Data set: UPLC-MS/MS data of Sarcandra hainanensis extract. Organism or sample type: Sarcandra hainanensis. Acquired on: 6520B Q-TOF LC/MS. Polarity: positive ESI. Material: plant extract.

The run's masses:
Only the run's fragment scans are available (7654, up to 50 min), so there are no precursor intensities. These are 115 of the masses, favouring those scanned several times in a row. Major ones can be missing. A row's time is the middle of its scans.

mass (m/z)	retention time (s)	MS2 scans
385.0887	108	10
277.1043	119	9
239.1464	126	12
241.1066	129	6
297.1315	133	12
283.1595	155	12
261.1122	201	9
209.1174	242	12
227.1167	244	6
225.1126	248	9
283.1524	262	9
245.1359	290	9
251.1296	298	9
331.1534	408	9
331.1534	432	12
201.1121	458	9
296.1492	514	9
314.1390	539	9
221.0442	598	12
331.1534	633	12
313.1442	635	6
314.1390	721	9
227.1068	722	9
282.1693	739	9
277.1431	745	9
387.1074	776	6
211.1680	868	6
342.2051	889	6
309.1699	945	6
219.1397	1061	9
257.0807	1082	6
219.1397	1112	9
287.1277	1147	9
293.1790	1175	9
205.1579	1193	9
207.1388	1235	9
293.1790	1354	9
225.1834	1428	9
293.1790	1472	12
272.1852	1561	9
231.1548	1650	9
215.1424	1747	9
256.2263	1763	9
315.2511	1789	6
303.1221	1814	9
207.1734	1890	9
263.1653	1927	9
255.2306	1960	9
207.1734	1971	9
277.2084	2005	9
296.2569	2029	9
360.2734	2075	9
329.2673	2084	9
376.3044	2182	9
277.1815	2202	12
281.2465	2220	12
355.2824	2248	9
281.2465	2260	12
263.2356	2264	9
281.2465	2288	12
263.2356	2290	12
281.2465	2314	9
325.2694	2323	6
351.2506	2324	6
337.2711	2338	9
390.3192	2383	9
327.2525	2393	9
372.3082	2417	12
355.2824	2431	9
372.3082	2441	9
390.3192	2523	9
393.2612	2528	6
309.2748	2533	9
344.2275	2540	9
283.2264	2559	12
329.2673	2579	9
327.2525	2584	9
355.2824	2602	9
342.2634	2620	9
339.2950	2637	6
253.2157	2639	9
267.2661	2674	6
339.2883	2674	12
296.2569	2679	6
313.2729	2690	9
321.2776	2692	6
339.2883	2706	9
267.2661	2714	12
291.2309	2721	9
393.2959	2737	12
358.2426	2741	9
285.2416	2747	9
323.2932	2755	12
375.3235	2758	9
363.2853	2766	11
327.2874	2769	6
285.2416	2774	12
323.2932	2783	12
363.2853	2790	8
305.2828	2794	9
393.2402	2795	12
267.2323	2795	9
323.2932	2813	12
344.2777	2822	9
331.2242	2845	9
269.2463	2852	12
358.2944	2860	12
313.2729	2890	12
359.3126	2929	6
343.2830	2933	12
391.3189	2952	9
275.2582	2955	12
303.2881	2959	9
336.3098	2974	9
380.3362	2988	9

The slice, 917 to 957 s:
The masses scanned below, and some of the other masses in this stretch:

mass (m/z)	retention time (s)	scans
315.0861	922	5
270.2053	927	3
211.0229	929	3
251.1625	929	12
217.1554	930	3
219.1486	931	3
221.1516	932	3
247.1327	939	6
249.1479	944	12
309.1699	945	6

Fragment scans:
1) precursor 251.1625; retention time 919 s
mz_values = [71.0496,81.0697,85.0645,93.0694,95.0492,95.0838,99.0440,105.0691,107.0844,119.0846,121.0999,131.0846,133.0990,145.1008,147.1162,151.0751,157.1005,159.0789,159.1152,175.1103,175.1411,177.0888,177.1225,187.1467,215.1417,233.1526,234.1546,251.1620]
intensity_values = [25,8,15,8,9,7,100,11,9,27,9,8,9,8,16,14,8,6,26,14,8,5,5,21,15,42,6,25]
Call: Assigned product ions: 233.1526 C15H21O2+, 119.0846 C9H11+, 99.0440 C5H7O2+. The ion is C15H23O3+.

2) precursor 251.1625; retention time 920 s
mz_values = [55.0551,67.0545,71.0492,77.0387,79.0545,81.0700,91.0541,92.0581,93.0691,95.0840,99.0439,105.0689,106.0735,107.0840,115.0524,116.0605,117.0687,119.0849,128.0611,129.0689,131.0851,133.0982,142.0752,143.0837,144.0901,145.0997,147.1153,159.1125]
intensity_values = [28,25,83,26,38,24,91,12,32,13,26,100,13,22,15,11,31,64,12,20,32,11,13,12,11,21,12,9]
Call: Assigned product ions: 119.0849 C9H11+, 105.0689 C8H9+, 91.0541 C7H7+, 71.0492 C4H7O+. Ion C15H23O3+, likely [M+H]+ of C15H22O3; structure open.
Candidates for C15H22O3 [M+H]+, with the chance of each:
- Carabrone, C=C1C(=O)OC2CC3(C)C(CCC(C)O)C3CC12 0.09
- CC(=O)C=CC1C(C2(C)CCC(=O)O2)CC1(C)C 0.04
- other 0.87

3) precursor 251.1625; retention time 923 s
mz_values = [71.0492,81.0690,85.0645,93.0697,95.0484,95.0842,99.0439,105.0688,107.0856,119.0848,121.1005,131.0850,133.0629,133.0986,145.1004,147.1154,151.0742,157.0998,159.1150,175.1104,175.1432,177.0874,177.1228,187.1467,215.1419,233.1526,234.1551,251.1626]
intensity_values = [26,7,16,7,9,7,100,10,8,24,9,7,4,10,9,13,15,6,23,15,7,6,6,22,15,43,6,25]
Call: Assigned ions: 233.1526 C15H21O2+, 99.0439 C5H7O2+, 71.0492 C4H7O+. Ion C15H23O3+, likely [M+H]+ of C15H22O3; structure open.

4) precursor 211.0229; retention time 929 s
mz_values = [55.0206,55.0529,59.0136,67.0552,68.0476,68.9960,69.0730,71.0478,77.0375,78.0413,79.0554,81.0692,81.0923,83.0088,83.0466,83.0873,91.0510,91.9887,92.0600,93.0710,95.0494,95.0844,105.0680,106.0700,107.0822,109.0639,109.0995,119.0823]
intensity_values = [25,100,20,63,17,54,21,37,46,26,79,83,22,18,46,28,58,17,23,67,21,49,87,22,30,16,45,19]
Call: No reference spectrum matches. Formula: undetermined. Fragments with one fitting formula: 59.0136 C2H3O2+.

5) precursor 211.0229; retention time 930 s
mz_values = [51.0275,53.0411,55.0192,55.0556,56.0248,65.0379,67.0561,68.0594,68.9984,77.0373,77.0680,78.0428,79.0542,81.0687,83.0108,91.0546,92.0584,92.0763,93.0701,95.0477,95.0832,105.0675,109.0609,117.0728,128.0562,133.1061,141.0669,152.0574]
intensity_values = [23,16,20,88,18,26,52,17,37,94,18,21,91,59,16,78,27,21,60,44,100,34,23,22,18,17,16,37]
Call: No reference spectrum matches. Formula: undetermined.

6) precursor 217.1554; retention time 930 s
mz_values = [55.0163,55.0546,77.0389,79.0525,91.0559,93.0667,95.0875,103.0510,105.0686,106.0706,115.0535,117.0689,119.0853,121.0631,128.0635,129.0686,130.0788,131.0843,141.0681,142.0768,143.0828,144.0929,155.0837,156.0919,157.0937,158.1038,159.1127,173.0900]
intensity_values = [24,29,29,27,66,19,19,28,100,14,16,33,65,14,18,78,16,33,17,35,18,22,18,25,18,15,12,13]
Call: The ion is C15H21O+. A better scan would help confirm this.

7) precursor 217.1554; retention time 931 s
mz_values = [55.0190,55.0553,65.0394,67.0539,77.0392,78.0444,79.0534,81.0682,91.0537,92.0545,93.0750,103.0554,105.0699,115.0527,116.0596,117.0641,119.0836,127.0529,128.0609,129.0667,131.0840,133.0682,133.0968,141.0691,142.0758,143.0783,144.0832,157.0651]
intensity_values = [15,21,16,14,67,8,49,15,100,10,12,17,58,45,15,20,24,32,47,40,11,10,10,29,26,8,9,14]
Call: Fragment formulas: 105.0699 C8H9+, 91.0537 C7H7+, 77.0392 C6H5+. The ion is C15H21O+.

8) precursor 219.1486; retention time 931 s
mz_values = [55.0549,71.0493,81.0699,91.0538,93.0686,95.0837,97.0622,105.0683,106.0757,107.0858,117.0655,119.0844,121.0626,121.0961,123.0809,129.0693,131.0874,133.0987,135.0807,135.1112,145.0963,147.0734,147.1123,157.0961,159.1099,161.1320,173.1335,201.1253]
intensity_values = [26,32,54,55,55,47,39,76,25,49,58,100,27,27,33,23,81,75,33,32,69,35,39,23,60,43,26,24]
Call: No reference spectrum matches. Formula: undetermined. Fragments with one fitting formula: 161.1320 C12H17+, 123.0809 C8H11O+, 107.0858 C8H11+, 91.0538 C7H7+, 81.0699 C6H9+. Commonly read as 91.0538 (benzyl or tropylium), though other structures fit.

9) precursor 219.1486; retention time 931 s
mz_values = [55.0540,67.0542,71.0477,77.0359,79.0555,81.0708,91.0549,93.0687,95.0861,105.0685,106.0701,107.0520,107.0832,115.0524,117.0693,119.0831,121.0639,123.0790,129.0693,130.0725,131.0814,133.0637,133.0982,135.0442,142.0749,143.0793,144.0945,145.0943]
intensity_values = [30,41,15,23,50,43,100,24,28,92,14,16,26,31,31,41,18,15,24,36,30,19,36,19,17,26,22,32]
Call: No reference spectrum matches. Formula: undetermined. Fragments with one fitting formula: 117.0693 C9H9+, 95.0861 C7H11+, 81.0708 C6H9+, 67.0542 C5H7+, 55.0540 C4H7+.

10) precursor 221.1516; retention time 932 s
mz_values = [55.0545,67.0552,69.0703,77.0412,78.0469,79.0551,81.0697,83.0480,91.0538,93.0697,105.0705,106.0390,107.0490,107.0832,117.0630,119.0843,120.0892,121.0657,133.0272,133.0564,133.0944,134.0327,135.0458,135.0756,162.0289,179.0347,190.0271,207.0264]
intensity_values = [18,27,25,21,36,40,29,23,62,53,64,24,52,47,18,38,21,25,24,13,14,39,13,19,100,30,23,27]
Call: The ion is C14H21O2+. A better scan would help confirm this. Much of the strong signal is not assigned to this ion.

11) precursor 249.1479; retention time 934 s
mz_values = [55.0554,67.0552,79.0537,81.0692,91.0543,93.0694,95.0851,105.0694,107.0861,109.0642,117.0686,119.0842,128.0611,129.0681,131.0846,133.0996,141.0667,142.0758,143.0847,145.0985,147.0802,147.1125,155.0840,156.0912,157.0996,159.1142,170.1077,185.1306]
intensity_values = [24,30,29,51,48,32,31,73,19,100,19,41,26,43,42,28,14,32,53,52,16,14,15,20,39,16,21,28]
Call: Fragment formulas: 143.0847 C11H11+, 109.0642 C7H9O+, 105.0694 C8H9+. Ion C15H21O3+, likely [M+H]+ of C15H20O3; structure open. Class: Prenol lipids.

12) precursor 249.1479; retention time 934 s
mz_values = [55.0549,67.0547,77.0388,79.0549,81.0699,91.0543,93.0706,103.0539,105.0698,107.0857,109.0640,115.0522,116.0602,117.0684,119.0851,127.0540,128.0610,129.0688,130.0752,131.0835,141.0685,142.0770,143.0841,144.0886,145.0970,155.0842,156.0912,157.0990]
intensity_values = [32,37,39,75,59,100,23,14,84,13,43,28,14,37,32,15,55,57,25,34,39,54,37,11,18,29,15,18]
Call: Peaks explained: 105.0698 C8H9+, 91.0543 C7H7+, 81.0699 C6H9+, 79.0549 C6H7+. Ion C15H21O3+, likely [M+H]+ of C15H20O3; structure open. Class: Prenol lipids.

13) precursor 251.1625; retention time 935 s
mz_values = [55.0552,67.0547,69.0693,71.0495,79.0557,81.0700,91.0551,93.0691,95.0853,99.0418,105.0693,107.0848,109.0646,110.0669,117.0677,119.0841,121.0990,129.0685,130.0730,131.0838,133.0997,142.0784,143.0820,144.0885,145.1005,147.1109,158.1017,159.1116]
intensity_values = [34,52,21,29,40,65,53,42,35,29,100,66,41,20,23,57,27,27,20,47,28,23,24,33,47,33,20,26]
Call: Fragments: 119.0841 C9H11+, 107.0848 C8H11+, 105.0693 C8H9+, 81.0700 C6H9+. Ion C15H23O3+, likely [M+H]+ of C15H22O3; structure open.

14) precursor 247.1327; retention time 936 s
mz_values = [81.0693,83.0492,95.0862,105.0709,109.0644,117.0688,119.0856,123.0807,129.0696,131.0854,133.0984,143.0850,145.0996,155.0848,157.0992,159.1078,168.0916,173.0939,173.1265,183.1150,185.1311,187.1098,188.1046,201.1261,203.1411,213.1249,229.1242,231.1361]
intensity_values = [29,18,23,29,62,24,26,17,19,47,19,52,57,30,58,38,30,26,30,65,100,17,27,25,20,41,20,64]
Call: Peaks explained: 185.1311 C14H17+, 183.1150 C14H15+, 109.0644 C7H9O+. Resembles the [M+H]+ spectrum of parthenolide (C=C1C(=O)OC2C1CCC(C)=CCCC1(C)OC21, m/z 249.1485); the precursor differs by -H2. That gives C15H18O3 ([M+H]+). The link is tentative.

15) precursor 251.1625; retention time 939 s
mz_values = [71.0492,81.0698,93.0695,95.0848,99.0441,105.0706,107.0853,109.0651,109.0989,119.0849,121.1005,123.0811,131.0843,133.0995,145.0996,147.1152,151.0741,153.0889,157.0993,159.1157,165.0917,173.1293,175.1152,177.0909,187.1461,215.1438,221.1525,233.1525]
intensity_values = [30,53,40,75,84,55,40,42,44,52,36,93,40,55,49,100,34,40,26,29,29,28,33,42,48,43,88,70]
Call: Assigned product ions: 221.1525 C14H21O2+, 147.1152 C11H15+, 123.0811 C8H11O+, 99.0441 C5H7O2+. Ion C15H23O3+, likely [M+H]+ of C15H22O3; structure open.

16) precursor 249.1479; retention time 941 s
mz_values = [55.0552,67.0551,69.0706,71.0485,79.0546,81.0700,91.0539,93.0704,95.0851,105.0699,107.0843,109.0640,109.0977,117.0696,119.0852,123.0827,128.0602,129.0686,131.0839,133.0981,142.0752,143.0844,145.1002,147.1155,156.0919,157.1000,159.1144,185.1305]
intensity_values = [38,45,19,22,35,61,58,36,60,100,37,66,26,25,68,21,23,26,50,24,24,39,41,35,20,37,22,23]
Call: Peaks explained: 119.0852 C9H11+, 109.0640 C7H9O+, 105.0699 C8H9+, 95.0851 C7H11+, 91.0539 C7H7+, 81.0700 C6H9+. Ion C15H21O3+, likely [M+H]+ of C15H20O3; structure open. Class: Prenol lipids.

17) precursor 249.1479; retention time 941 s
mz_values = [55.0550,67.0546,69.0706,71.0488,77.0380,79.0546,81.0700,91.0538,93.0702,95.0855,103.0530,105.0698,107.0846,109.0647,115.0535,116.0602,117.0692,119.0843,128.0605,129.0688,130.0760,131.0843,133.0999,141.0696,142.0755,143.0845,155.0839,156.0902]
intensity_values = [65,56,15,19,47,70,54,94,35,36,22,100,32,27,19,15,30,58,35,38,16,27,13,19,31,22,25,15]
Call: Fragment formulas: 119.0843 C9H11+, 105.0698 C8H9+, 91.0538 C7H7+, 79.0546 C6H7+, 67.0546 C5H7+, 55.0550 C4H7+. Ion C15H21O3+, likely [M+H]+ of C15H20O3; structure open. Class: Prenol lipids.

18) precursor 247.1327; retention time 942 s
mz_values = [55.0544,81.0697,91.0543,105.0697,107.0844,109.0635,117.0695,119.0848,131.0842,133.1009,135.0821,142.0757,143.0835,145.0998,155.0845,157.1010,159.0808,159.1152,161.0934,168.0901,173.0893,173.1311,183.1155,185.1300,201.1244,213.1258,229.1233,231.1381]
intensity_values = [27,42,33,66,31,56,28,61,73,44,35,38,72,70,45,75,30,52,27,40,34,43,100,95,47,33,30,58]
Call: Peaks explained: 185.1300 C14H17+, 183.1155 C14H15+, 157.1010 C12H13+, 143.0835 C11H11+, 119.0848 C9H11+, 105.0697 C8H9+. The ion is C15H19O3+. Class: Prenol lipids.

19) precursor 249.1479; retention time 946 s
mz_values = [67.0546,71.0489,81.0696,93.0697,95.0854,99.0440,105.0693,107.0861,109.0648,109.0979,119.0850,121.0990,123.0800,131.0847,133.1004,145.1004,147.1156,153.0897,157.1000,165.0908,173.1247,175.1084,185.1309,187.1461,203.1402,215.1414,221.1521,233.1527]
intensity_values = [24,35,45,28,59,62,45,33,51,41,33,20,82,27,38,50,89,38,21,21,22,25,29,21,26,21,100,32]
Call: Assigned ions: 221.1521 C14H21O2+, 147.1156 C11H15+, 123.0800 C8H11O+, 109.0648 C7H9O+, 99.0440 C5H7O2+, 95.0854 C7H11+. The ion is C15H21O3+.

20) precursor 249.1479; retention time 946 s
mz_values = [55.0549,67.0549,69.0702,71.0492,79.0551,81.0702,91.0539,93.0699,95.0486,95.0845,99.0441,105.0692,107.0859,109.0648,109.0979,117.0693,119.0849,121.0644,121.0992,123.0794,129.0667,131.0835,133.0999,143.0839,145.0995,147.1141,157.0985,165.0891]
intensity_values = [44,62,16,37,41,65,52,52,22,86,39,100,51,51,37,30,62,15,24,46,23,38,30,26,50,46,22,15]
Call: Fragments: 105.0692 C8H9+, 95.0845 C7H11+, 81.0702 C6H9+. Ion C15H21O3+, likely [M+H]+ of C15H20O3; structure open. Class: Prenol lipids.

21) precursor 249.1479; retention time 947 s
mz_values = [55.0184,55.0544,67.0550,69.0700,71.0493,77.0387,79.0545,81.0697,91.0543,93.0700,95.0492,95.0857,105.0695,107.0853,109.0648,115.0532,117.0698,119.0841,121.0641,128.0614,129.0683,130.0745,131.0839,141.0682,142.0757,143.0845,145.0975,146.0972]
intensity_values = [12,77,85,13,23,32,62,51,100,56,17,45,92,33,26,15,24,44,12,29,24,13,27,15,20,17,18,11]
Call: Fragment formulas: 105.0695 C8H9+, 91.0543 C7H7+, 67.0550 C5H7+. The ion is C15H21O3+.

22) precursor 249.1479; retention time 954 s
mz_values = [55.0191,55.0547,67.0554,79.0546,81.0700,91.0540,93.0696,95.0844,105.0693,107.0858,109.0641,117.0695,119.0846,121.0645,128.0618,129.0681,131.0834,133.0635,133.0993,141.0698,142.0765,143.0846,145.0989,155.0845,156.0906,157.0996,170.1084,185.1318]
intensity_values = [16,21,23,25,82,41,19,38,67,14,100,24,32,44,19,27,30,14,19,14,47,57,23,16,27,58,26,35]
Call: Peaks explained: 157.0996 C12H13+, 109.0641 C7H9O+, 105.0693 C8H9+, 81.0700 C6H9+. The ion is C15H21O3+. Class: Prenol lipids.

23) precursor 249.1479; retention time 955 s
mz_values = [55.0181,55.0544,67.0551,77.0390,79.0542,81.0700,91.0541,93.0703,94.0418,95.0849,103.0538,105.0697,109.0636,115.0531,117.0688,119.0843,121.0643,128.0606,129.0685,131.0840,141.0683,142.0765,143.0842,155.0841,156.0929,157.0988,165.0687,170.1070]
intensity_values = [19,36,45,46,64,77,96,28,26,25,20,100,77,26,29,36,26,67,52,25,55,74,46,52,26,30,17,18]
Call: Assigned ions: 155.0841 C12H11+, 109.0636 C7H9O+, 105.0697 C8H9+, 91.0541 C7H7+, 81.0700 C6H9+, 79.0542 C6H7+. The ion is C15H21O3+. Class: Prenol lipids.

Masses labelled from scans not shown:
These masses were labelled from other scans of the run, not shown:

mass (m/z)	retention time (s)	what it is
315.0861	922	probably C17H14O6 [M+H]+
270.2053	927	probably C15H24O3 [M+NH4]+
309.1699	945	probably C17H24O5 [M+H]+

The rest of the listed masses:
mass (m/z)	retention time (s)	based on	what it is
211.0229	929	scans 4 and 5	unknown
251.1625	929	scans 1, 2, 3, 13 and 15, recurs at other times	probably C15H22O3 [M+H]+ (perhaps background, or a peak's tail)
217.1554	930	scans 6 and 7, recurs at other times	probably C15H21O+ (perhaps background, or a peak's tail)
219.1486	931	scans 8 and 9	unknown
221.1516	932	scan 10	probably C14H21O2+ (the spectrum may be mixed)
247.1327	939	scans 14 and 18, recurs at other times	probably C15H18O3 [M+H]+ (perhaps background, or a peak's tail)
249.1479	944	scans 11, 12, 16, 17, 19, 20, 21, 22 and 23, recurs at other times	probably C15H20O3 [M+H]+ (perhaps background, or a peak's tail)